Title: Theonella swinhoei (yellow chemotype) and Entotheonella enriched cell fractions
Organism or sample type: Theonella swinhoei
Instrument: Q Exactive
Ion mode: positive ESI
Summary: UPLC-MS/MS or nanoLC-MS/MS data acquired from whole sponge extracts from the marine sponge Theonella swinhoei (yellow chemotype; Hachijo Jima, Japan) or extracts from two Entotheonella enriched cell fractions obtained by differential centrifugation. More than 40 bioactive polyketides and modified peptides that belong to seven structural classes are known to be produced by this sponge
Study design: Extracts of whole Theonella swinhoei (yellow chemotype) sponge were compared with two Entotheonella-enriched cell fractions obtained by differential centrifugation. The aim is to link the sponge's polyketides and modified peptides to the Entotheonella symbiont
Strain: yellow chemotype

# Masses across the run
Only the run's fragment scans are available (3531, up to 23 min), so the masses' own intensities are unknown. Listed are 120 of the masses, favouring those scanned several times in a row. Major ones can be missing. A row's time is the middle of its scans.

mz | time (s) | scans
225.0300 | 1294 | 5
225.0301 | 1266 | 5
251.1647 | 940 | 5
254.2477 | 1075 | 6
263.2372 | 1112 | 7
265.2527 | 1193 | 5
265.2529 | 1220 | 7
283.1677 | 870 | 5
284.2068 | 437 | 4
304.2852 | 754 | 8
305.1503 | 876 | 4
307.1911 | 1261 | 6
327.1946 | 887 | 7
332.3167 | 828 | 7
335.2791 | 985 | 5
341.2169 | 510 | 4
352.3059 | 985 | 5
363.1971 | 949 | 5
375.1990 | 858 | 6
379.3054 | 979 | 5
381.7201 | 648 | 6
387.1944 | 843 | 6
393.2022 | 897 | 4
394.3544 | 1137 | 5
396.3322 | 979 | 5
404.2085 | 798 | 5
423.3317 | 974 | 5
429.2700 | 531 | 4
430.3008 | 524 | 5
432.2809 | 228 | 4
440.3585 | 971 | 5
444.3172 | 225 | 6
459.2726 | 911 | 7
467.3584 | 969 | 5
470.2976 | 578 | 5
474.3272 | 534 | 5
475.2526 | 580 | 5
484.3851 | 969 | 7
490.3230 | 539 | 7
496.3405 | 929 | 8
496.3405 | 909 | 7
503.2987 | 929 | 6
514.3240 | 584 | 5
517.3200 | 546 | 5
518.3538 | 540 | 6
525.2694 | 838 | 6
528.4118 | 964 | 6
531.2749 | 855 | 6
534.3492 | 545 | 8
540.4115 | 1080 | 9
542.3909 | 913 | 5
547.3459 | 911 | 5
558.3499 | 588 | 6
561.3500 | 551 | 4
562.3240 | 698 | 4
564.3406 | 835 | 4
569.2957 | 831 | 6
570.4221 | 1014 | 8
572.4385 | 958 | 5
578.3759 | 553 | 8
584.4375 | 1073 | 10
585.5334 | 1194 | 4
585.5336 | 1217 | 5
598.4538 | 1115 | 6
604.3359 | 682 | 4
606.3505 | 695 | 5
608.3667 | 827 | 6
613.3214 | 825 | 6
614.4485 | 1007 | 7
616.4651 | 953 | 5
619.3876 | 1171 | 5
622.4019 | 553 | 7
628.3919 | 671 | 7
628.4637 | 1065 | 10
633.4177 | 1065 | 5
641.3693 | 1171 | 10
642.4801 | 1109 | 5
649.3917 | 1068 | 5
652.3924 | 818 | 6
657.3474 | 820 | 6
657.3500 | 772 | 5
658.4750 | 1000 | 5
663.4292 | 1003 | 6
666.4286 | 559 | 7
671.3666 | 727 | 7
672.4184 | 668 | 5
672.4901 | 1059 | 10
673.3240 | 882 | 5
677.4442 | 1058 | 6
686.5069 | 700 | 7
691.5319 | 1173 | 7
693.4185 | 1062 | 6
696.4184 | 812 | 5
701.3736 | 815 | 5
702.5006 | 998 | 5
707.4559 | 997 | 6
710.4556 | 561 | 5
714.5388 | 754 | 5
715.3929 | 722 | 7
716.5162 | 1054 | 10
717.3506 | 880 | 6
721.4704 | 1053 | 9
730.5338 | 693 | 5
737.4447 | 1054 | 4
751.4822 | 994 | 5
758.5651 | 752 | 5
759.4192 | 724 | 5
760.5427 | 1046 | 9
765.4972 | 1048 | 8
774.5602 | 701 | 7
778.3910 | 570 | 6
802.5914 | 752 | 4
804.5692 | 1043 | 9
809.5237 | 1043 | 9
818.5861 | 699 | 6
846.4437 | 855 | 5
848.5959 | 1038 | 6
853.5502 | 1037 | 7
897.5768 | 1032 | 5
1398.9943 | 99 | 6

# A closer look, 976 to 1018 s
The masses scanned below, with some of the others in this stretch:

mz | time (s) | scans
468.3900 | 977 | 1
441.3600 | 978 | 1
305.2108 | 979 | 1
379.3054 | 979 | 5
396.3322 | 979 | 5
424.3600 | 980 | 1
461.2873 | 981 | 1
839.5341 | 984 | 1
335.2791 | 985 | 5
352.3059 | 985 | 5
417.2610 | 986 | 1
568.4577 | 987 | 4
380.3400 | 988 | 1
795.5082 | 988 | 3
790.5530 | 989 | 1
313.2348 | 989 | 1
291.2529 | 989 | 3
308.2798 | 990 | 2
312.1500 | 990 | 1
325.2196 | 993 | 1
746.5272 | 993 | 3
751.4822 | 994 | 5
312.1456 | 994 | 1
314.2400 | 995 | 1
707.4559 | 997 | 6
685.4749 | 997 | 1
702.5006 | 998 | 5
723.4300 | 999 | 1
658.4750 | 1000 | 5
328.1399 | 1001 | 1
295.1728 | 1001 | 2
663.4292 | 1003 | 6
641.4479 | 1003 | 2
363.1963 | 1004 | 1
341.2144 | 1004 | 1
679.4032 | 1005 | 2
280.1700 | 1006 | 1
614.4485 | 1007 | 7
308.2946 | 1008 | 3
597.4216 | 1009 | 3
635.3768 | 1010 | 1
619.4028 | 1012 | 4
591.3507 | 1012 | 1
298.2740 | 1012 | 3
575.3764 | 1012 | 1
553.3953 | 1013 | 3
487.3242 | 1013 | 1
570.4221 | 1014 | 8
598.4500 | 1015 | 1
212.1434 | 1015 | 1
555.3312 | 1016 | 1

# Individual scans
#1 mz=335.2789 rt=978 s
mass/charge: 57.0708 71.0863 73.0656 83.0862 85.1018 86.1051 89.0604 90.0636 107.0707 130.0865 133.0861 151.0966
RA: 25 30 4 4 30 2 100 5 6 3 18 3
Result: Tentatively 2-[2-[2-(2-decoxyethoxy)ethoxy]ethoxy]ethanol, CCCCCCCCCCOCCOCCOCCOCCO or a related isomer (C18H38O5, [M+H]+). Class: Organooxygen compounds.
Peaks: 57.0708 C4H9+ | 71.0863 C5H11+ | 85.1018 C6H13+ | 107.0707 C4H11O3+

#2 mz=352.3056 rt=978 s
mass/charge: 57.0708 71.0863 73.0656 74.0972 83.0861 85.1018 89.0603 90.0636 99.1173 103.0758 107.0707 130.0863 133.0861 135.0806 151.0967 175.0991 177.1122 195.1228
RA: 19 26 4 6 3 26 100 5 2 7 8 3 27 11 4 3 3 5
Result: Comes out with scan 1, and together they fit one molecule, C18H38O5, as [M+H]+ there and [M+NH4]+ here. Tentatively 2-[2-[2-(2-decoxyethoxy)ethoxy]ethoxy]ethanol, CCCCCCCCCCOCCOCCOCCOCCO or a related isomer (C18H38O5, [M+NH4]+). Class: Organooxygen compounds.
Structure candidates for C18H38O5 [M+NH4]+, most likely first: 0.46 2-[2-[2-(2-decoxyethoxy)ethoxy]ethoxy]ethanol, CCCCCCCCCCOCCOCCOCCOCCO | 0.08 2-[2-[2-[2-(8-methylnonoxy)ethoxy]ethoxy]ethoxy]ethanol, CC(C)CCCCCCCOCCOCCOCCOCCO | 0.46 none of these
Peaks: 57.0708 C4H9+ | 71.0863 C5H11+ | 85.1018 C6H13+ | 103.0758 C5H11O2+ | 107.0707 C4H11O3+ | 135.0806 C9H11O+ | 195.1228 C8H19O5+

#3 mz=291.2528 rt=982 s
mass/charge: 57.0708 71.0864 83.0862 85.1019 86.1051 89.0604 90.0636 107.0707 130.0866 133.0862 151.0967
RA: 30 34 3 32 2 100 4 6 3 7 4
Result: Tentatively 2-[2-(2-decoxyethoxy)ethoxy]ethanol, CCCCCCCCCCOCCOCCOCCO or a related isomer (C16H34O4, [M+H]+). Class: Organooxygen compounds.
Peaks: 57.0708 C4H9+ | 71.0864 C5H11+ | 85.1019 C6H13+ | 107.0707 C4H11O3+ | 151.0967 C6H15O4+

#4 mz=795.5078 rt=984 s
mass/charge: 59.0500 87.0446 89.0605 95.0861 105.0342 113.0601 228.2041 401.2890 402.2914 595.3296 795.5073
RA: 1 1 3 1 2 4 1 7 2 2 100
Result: Tentatively CCCCCCCCCCCC(=O)OCCOCCOCCOCCOCCOCCOCCOCCOCCOCCOCCOCCOCCO or a related isomer (C38H76O15, [M+Na]+). Class: Fatty Acyls. Another ion of the same compound would help confirm this.
Peaks: 59.0500 C3H7O+ | 87.0446 C4H7O2+ | 89.0605 C4H9O2+ | 95.0861 C7H11+ | 105.0342 C7H5O+ | 113.0601 C6H9O2+ | 401.2890 C20H42NaO6+ | 595.3296 C26H52NaO13+ | 795.5073 C38H76NaO15+ (precursor)

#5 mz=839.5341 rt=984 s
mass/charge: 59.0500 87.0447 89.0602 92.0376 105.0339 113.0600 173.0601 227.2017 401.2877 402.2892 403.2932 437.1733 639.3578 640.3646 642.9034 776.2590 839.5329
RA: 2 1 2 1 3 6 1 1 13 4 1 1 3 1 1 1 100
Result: Tentatively CCCCCCCCCCCC(=O)OCCOCCOCCOCCOCCOCCOCCOCCOCCOCCOCCOCCOCCOCCO or a related isomer (C40H80O16, [M+Na]+). Another ion of the same compound would help confirm this.
Peaks: 59.0500 C3H7O+ | 87.0447 C4H7O2+ | 89.0602 C4H9O2+ | 105.0339 C7H5O+ | 113.0600 C6H9O2+ | 173.0601 C11H9O2+ | 227.2017 C14H27O2+ | 639.3578 C28H56NaO14+ | 839.5329 C40H80NaO16+ (precursor)

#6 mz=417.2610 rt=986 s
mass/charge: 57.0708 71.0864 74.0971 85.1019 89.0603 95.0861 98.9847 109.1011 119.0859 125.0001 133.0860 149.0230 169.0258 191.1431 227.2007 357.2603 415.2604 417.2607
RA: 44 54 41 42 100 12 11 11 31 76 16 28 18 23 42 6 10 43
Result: Small ions: 119.0859 C9H11+, 109.1011 C8H13+, 95.0861 C7H11+, 89.0603 C4H9O2+, 85.1019 C6H13+, 74.0971 C4H12N+, 71.0864 C5H11+, 57.0708 C4H9+. Often a marker: 89.0603 (polyethylene glycol unit); isomers are possible. Formula: undetermined. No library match.

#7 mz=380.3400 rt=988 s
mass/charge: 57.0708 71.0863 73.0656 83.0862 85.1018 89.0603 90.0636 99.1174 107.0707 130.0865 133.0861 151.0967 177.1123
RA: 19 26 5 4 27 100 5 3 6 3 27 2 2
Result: Tentatively 3,6,9,12-Tetraoxatetracosan-1-ol, CCCCCCCCCCCCOCCOCCOCCOCCO or a related isomer (C20H42O5, [M+NH4]+). Class: Organooxygen compounds.
Peaks: 57.0708 C4H9+ | 71.0863 C5H11+ | 73.0656 C4H9O+ | 85.1018 C6H13+ | 107.0707 C4H11O3+

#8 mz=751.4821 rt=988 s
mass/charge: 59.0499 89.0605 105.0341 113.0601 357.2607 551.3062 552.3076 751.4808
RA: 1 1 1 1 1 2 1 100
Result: Tentative composition C36H72NaO14+.
Structure candidates for C36H72O14 [M+Na]+, most likely first: 0.40 CCCCCCCCCCCC(=O)OCCOCCOCCOCCOCCOCCOCCOCCOCCOCCOCCOCCO | 0.60 none of these
Peaks: 59.0499 C3H7O+ | 89.0605 C4H9O2+ | 105.0341 C7H5O+ | 113.0601 C6H9O2+ | 357.2607 C27H33+ | 551.3062 C24H48NaO12+ | 751.4808 C36H72NaO14+ (precursor)

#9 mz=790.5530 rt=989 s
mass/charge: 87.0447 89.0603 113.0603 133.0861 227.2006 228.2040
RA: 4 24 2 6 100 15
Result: Comes out with scan 4, and together they fit one molecule, C38H76O15, as [M+Na]+ there and [M+NH4]+ here. Likely CCCCCCCCCCCC(=O)OCCOCCOCCOCCOCCOCCOCCOCCOCCOCCOCCOCCOCCO or a close isomer (C38H76O15, [M+NH4]+).
Peaks: 89.0603 C4H9O2+ | 227.2006 C14H27O2+

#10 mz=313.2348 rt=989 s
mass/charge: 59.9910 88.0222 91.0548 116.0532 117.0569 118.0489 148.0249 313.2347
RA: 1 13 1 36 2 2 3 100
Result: Elutes with scan 3, and together they fit one molecule, C16H34O4, as [M+H]+ there and [M+Na]+ here. So this ion is probably C16H34NaO4+.

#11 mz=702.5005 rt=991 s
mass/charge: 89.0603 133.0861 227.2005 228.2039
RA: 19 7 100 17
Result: Likely CCCCCCCCCCCC(=O)OCCOCCOCCOCCOCCOCCOCCOCCOCCOCCOCCO or a close isomer (C34H68O13, [M+NH4]+). Class: Fatty Acyls.
Peaks: 89.0603 C4H9O2+ | 227.2005 C14H27O2+

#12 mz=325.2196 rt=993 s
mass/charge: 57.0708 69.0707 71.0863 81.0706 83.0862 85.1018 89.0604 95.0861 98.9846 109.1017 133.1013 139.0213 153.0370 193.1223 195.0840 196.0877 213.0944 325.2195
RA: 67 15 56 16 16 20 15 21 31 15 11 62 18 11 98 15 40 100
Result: Candidate ion formulas, none certain: C19H33O2S+ 0.76. Assuming C19H33O2S+: assigned product ions: 213.0944 C11H17O2S+, 195.0840 C11H15OS+, 193.1223 C12H17O2+, 153.0370 C8H9OS+, 139.0213 C7H7OS+, 109.1017 C8H13+, 95.0861 C7H11+, 85.1018 C6H13+, 83.0862 C6H11+, 81.0706 C6H9+, 71.0863 C5H11+, 69.0707 C5H9+, 57.0708 C4H9+. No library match.

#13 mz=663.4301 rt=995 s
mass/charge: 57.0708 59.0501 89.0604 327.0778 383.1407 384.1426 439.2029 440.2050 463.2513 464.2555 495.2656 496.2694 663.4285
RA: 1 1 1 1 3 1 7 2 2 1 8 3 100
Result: Ion formula C32H64NaO12+; adduct and structure open. Another ion of the same compound would help confirm this.

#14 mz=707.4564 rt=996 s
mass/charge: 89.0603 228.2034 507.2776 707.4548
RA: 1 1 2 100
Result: Comes out with scan 11, and together they fit one molecule, C34H68O13, as [M+NH4]+ there and [M+Na]+ here. Tentatively CCCCCCCCCCCC(=O)OCCOCCOCCOCCOCCOCCOCCOCCOCCOCCOCCO or a related isomer (C34H68O13, [M+Na]+). Another ion of the same compound would help confirm this.
Peaks: 89.0603 C4H9O2+ | 507.2776 C22H44NaO11+ | 707.4548 C34H68NaO13+ (precursor)

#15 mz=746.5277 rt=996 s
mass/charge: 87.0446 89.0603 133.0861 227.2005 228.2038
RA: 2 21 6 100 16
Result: Likely CCCCCCCCCCCC(=O)OCCOCCOCCOCCOCCOCCOCCOCCOCCOCCOCCOCCO or a close isomer (C36H72O14, [M+NH4]+).
Peaks: 89.0603 C4H9O2+ | 227.2005 C14H27O2+

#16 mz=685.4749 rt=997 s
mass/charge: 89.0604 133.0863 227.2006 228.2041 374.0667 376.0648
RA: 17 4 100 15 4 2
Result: Elutes with scan 11, and together they fit one molecule, C34H68O13, as [M+NH4]+ there and [M+H]+ here. Likely CCCCCCCCCCCC(=O)OCCOCCOCCOCCOCCOCCOCCOCCOCCOCCOCCO or a close isomer (C34H68O13, [M+H]+). Class: Fatty Acyls.
Peaks: 89.0604 C4H9O2+ | 227.2006 C14H27O2+

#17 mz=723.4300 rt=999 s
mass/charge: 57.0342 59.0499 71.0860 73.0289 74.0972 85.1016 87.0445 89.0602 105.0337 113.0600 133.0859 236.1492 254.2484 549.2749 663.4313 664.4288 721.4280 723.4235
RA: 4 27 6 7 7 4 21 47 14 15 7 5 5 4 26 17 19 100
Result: Appears at about the same time as scan 11, and the two masses fit one molecule, C34H68O13, as [M+NH4]+ there and [M+K]+ here. From this scan alone: Small ions: 89.0602 C4H9O2+, 87.0445 C4H7O2+, 85.1016 C6H13+, 74.0972 C4H12N+, 73.0289 C3H5O2+, 71.0860 C5H11+, 59.0499 C3H7O+, 57.0342 C3H5O+. Often a marker: 89.0602 (polyethylene glycol unit); isomers are possible. Formula: undetermined. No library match.

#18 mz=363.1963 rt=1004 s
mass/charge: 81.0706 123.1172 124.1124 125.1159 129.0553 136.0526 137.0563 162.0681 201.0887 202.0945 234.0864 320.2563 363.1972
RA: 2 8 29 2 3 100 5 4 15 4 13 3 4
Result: Small ions: 124.1124 C8H14N+, 123.1172 C9H15+. Formula: undetermined. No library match.

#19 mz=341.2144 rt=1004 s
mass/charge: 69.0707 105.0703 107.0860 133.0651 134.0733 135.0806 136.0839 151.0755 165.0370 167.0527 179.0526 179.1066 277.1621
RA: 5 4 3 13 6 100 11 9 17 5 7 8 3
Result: Tentative composition C19H33O3S+.
Peaks: 69.0707 C5H9+ | 105.0703 C8H9+ | 133.0651 C9H9O+ | 135.0806 C9H11O+ | 151.0755 C9H11O2+ | 165.0370 C9H9OS+ | 167.0527 C9H11OS+ | 179.0526 C10H11OS+ | 179.1066 C11H15O2+

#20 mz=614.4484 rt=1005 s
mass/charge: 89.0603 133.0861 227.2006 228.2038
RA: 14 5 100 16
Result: Likely CCCCCCCCCCCC(=O)OCCOCCOCCOCCOCCOCCOCCOCCOCCO or a close isomer (C30H60O11, [M+NH4]+). Class: Fatty Acyls.
Peaks: 89.0603 C4H9O2+ | 227.2006 C14H27O2+

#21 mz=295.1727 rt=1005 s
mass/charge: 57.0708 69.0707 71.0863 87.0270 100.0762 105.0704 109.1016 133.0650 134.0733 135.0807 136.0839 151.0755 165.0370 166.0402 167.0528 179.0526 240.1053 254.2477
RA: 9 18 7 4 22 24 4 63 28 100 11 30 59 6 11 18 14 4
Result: Tentative composition C17H27O2S+.
Peaks: 57.0708 C4H9+ | 69.0707 C5H9+ | 71.0863 C5H11+ | 87.0270 C4H7S+ | 105.0704 C8H9+ | 133.0650 C9H9O+ | 134.0733 C9H10O+• | 135.0807 C9H11O+ | 151.0755 C9H11O2+ | 165.0370 C9H9OS+ | 167.0528 C9H11OS+ | 179.0526 C10H11OS+

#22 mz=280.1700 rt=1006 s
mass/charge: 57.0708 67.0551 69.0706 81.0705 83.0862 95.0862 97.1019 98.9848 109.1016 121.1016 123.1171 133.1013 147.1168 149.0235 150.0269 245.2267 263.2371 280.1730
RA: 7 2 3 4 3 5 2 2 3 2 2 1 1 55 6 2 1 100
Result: Small ions: 109.1016 C8H13+, 95.0862 C7H11+, 83.0862 C6H11+, 81.0705 C6H9+, 69.0706 C5H9+, 57.0708 C4H9+. Formula: undetermined. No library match.

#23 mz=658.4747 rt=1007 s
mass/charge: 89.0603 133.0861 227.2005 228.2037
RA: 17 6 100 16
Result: Tentatively CCCCCCCCCCCC(=O)OCCOCCOCCOCCOCCOCCOCCOCCOCCOCCO or a related isomer (C32H64O12, [M+NH4]+).
Peaks: 89.0603 C4H9O2+ | 227.2005 C14H27O2+

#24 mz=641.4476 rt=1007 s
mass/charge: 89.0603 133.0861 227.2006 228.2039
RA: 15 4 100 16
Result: Elutes with scan 23, and together they fit one molecule, C32H64O12, as [M+NH4]+ there and [M+H]+ here. Likely CCCCCCCCCCCC(=O)OCCOCCOCCOCCOCCOCCOCCOCCOCCOCCO or a close isomer (C32H64O12, [M+H]+). Class: Fatty Acyls.
Peaks: 89.0603 C4H9O2+ | 227.2006 C14H27O2+

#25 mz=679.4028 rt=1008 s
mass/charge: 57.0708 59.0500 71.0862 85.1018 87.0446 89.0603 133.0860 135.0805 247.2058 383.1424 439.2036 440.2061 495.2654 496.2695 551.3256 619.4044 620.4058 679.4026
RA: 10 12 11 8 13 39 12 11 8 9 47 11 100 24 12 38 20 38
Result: Elutes with scan 24, and the two masses fit one molecule, C32H64O12, as [M+H]+ there and [M+K]+ here. So this ion is probably C32H64KO12+.

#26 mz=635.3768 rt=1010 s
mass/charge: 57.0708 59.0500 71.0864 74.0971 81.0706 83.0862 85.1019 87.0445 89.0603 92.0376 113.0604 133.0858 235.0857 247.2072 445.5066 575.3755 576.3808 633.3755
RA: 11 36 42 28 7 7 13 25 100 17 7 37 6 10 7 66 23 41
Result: Appears at about the same time as scan 20, and the two masses fit one molecule, C30H60O11, as [M+NH4]+ there and [M+K]+ here. From this scan alone: Small ions: 113.0604 C6H9O2+, 89.0603 C4H9O2+, 87.0445 C4H7O2+, 85.1019 C6H13+, 83.0862 C6H11+, 81.0706 C6H9+, 74.0971 C4H12N+, 71.0864 C5H11+, 59.0500 C3H7O+, 57.0708 C4H9+. Often a marker: 89.0603 (polyethylene glycol unit); isomers are possible. Formula: undetermined. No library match.

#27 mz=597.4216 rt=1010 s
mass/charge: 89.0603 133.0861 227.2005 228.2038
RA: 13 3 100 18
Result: Appears at about the same time as scan 20, and together they fit one molecule, C30H60O11, as [M+NH4]+ there and [M+H]+ here. Likely CCCCCCCCCCCC(=O)OCCOCCOCCOCCOCCOCCOCCOCCOCCO or a close isomer (C30H60O11, [M+H]+). Class: Fatty Acyls.
Peaks: 89.0603 C4H9O2+ | 227.2005 C14H27O2+

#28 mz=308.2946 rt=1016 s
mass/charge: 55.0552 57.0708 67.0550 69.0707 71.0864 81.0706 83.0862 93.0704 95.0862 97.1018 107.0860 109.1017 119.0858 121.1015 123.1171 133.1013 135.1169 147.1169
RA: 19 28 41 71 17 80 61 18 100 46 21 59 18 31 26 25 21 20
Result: Tentatively the lipid FA 20:2 amide (C20H37NO, [M+H]+).
Peaks: 55.0552 C4H7+ | 57.0708 C4H9+ | 67.0550 C5H7+ | 69.0707 C5H9+ | 71.0864 C5H11+ | 81.0706 C6H9+ | 83.0862 C6H11+ | 93.0704 C7H9+ | 95.0862 C7H11+ | 97.1018 C7H13+ | 107.0860 C8H11+ | 109.1017 C8H13+ | 119.0858 C9H11+ | 121.1015 C9H13+ | 123.1171 C9H15+ | 135.1169 C10H15+ | 147.1169 C11H15+

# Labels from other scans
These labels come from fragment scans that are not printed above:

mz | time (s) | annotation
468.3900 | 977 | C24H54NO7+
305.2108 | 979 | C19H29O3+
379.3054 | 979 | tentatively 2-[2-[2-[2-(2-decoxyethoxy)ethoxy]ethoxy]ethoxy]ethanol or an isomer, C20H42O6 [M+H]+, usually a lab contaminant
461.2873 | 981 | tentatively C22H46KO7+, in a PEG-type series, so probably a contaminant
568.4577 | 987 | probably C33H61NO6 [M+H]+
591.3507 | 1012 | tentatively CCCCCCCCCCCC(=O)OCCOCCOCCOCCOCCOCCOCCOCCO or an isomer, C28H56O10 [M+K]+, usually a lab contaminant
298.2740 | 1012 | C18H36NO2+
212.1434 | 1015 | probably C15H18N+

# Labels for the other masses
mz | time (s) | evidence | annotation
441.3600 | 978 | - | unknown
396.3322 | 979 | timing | probably [M+NH4]+ of the molecule that gives 379.3054 (C20H42O6), usually a lab contaminant
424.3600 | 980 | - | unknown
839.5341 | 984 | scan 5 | tentatively CCCCCCCCCCCC(=O)OCCOCCOCCOCCOCCOCCOCCOCCOCCOCCOCCOCCOCCOCCO or an isomer, C40H80O16 [M+Na]+, usually a lab contaminant
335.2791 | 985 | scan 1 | tentatively 2-[2-[2-(2-decoxyethoxy)ethoxy]ethoxy]ethanol or an isomer, C18H38O5 [M+H]+, usually a lab contaminant
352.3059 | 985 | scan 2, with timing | probably [M+NH4]+ of the molecule that gives 335.2791 (C18H38O5), usually a lab contaminant
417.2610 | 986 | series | likely a PEG-type polymer or detergent, one of a series 44.026 Da apart in neutral mass
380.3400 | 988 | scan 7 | tentatively 3,6,9,12-Tetraoxatetracosan-1-ol or an isomer, C20H42O5 [M+NH4]+, usually a lab contaminant
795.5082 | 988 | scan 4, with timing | probably [M+Na]+ of the molecule that gives 790.5530 (C38H76O15), usually a lab contaminant
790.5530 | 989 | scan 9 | likely CCCCCCCCCCCC(=O)OCCOCCOCCOCCOCCOCCOCCOCCOCCOCCOCCOCCOCCO or an isomer, C38H76O15 [M+NH4]+, usually a lab contaminant
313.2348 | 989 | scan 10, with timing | probably [M+Na]+ of the molecule that gives 291.2529 (tentatively 2-[2-(2-decoxyethoxy)ethoxy]ethanol or an isomer), usually a lab contaminant
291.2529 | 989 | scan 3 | tentatively 2-[2-(2-decoxyethoxy)ethoxy]ethanol or an isomer, C16H34O4 [M+H]+, usually a lab contaminant
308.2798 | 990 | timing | probably [M+NH4]+ of the molecule that gives 291.2529 (tentatively 2-[2-(2-decoxyethoxy)ethoxy]ethanol or an isomer), usually a lab contaminant
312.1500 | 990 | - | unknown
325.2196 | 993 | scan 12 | unknown
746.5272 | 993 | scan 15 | likely CCCCCCCCCCCC(=O)OCCOCCOCCOCCOCCOCCOCCOCCOCCOCCOCCOCCO or an isomer, C36H72O14 [M+NH4]+, usually a lab contaminant
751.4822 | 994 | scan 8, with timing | probably [M+Na]+ of the molecule that gives 746.5272 (C36H72O14), usually a lab contaminant
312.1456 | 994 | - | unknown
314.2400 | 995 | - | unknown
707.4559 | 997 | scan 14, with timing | probably [M+Na]+ of the molecule that gives 685.4749 (C34H68O13), usually a lab contaminant
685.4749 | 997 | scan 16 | likely CCCCCCCCCCCC(=O)OCCOCCOCCOCCOCCOCCOCCOCCOCCOCCOCCO or an isomer, C34H68O13 [M+H]+, usually a lab contaminant
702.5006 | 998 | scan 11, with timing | probably [M+NH4]+ of the molecule that gives 685.4749 (C34H68O13), usually a lab contaminant
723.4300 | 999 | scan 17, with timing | probably [M+K]+ of the molecule that gives 685.4749 (C34H68O13), usually a lab contaminant
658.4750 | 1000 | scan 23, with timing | probably [M+NH4]+ of the molecule that gives 641.4479 (C32H64O12), usually a lab contaminant
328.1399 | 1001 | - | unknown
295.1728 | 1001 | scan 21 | tentatively C17H27O2S+
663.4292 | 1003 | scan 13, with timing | probably [M+Na]+ of the molecule that gives 641.4479 (C32H64O12), usually a lab contaminant
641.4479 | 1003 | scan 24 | likely CCCCCCCCCCCC(=O)OCCOCCOCCOCCOCCOCCOCCOCCOCCOCCO or an isomer, C32H64O12 [M+H]+, usually a lab contaminant
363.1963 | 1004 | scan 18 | unknown
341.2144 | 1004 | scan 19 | tentatively C19H33O3S+
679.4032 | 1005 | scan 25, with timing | probably [M+K]+ of the molecule that gives 641.4479 (C32H64O12), usually a lab contaminant
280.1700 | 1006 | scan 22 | unknown
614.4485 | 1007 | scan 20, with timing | probably [M+NH4]+ of the molecule that gives 597.4216 (likely CCCCCCCCCCCC(=O)OCCOCCOCCOCCOCCOCCOCCOCCOCCO or an isomer), usually a lab contaminant
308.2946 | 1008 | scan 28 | tentatively FA 20:2 amide, C20H37NO [M+H]+
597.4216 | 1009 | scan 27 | likely CCCCCCCCCCCC(=O)OCCOCCOCCOCCOCCOCCOCCOCCOCCO or an isomer, C30H60O11 [M+H]+, usually a lab contaminant
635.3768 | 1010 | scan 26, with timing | probably [M+K]+ of the molecule that gives 597.4216 (likely CCCCCCCCCCCC(=O)OCCOCCOCCOCCOCCOCCOCCOCCOCCO or an isomer), usually a lab contaminant
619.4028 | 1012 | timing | probably [M+Na]+ of the molecule that gives 597.4216 (likely CCCCCCCCCCCC(=O)OCCOCCOCCOCCOCCOCCOCCOCCOCCO or an isomer), usually a lab contaminant
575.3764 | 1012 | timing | probably [M+Na]+ of the molecule that gives 591.3507 (tentatively CCCCCCCCCCCC(=O)OCCOCCOCCOCCOCCOCCOCCOCCO or an isomer), usually a lab contaminant
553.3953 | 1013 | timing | probably [M+H]+ of the molecule that gives 591.3507 (tentatively CCCCCCCCCCCC(=O)OCCOCCOCCOCCOCCOCCOCCOCCO or an isomer), usually a lab contaminant
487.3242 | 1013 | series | likely a PEG-type polymer or detergent, one of a series 44.026 Da apart in neutral mass
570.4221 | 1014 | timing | probably [M+NH4]+ of the molecule that gives 591.3507 (tentatively CCCCCCCCCCCC(=O)OCCOCCOCCOCCOCCOCCOCCOCCO or an isomer), usually a lab contaminant
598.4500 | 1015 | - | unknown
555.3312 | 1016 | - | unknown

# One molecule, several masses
- At 979 s, 2 masses probably come from one molecule, tentatively 2-[2-[2-[2-(2-decoxyethoxy)ethoxy]ethoxy]ethoxy]ethanol or an isomer (C20H42O6), usually a lab contaminant: 379.3054 [M+H]+ and 396.3322 [M+NH4]+.
- At 985 s, 2 masses probably come from one molecule, tentatively 2-[2-[2-(2-decoxyethoxy)ethoxy]ethoxy]ethanol or an isomer (C18H38O5), usually a lab contaminant: 335.2791 [M+H]+ and 352.3059 [M+NH4]+.
- At 989 s, 2 masses probably come from one molecule, likely CCCCCCCCCCCC(=O)OCCOCCOCCOCCOCCOCCOCCOCCOCCOCCOCCOCCOCCO or an isomer (C38H76O15), usually a lab contaminant: 790.5530 [M+NH4]+ and 795.5082 [M+Na]+.
- At 989 s, 3 masses probably come from one molecule, tentatively 2-[2-(2-decoxyethoxy)ethoxy]ethanol or an isomer (C16H34O4), usually a lab contaminant: 291.2529 [M+H]+, 313.2348 [M+Na]+ and 308.2798 [M+NH4]+.
- At 993 s, 2 masses probably come from one molecule, likely CCCCCCCCCCCC(=O)OCCOCCOCCOCCOCCOCCOCCOCCOCCOCCOCCOCCO or an isomer (C36H72O14), usually a lab contaminant: 746.5272 [M+NH4]+ and 751.4822 [M+Na]+.
- At 997 s, 4 masses probably come from one molecule, likely CCCCCCCCCCCC(=O)OCCOCCOCCOCCOCCOCCOCCOCCOCCOCCOCCO or an isomer (C34H68O13), usually a lab contaminant: 685.4749 [M+H]+, 707.4559 [M+Na]+, 702.5006 [M+NH4]+ and 723.4300 [M+K]+.
- At 1003 s, 4 masses probably come from one molecule, likely CCCCCCCCCCCC(=O)OCCOCCOCCOCCOCCOCCOCCOCCOCCOCCO or an isomer (C32H64O12), usually a lab contaminant: 641.4479 [M+H]+, 663.4292 [M+Na]+, 658.4750 [M+NH4]+ and 679.4032 [M+K]+.
- At 1009 s, 4 masses probably come from one molecule, likely CCCCCCCCCCCC(=O)OCCOCCOCCOCCOCCOCCOCCOCCOCCO or an isomer (C30H60O11), usually a lab contaminant: 597.4216 [M+H]+, 619.4028 [M+Na]+, 614.4485 [M+NH4]+ and 635.3768 [M+K]+.
- At 1012 s, 4 masses probably come from one molecule, tentatively CCCCCCCCCCCC(=O)OCCOCCOCCOCCOCCOCCOCCOCCO or an isomer (C28H56O10), usually a lab contaminant: 591.3507 [M+K]+, 553.3953 [M+H]+, 575.3764 [M+Na]+ and 570.4221 [M+NH4]+.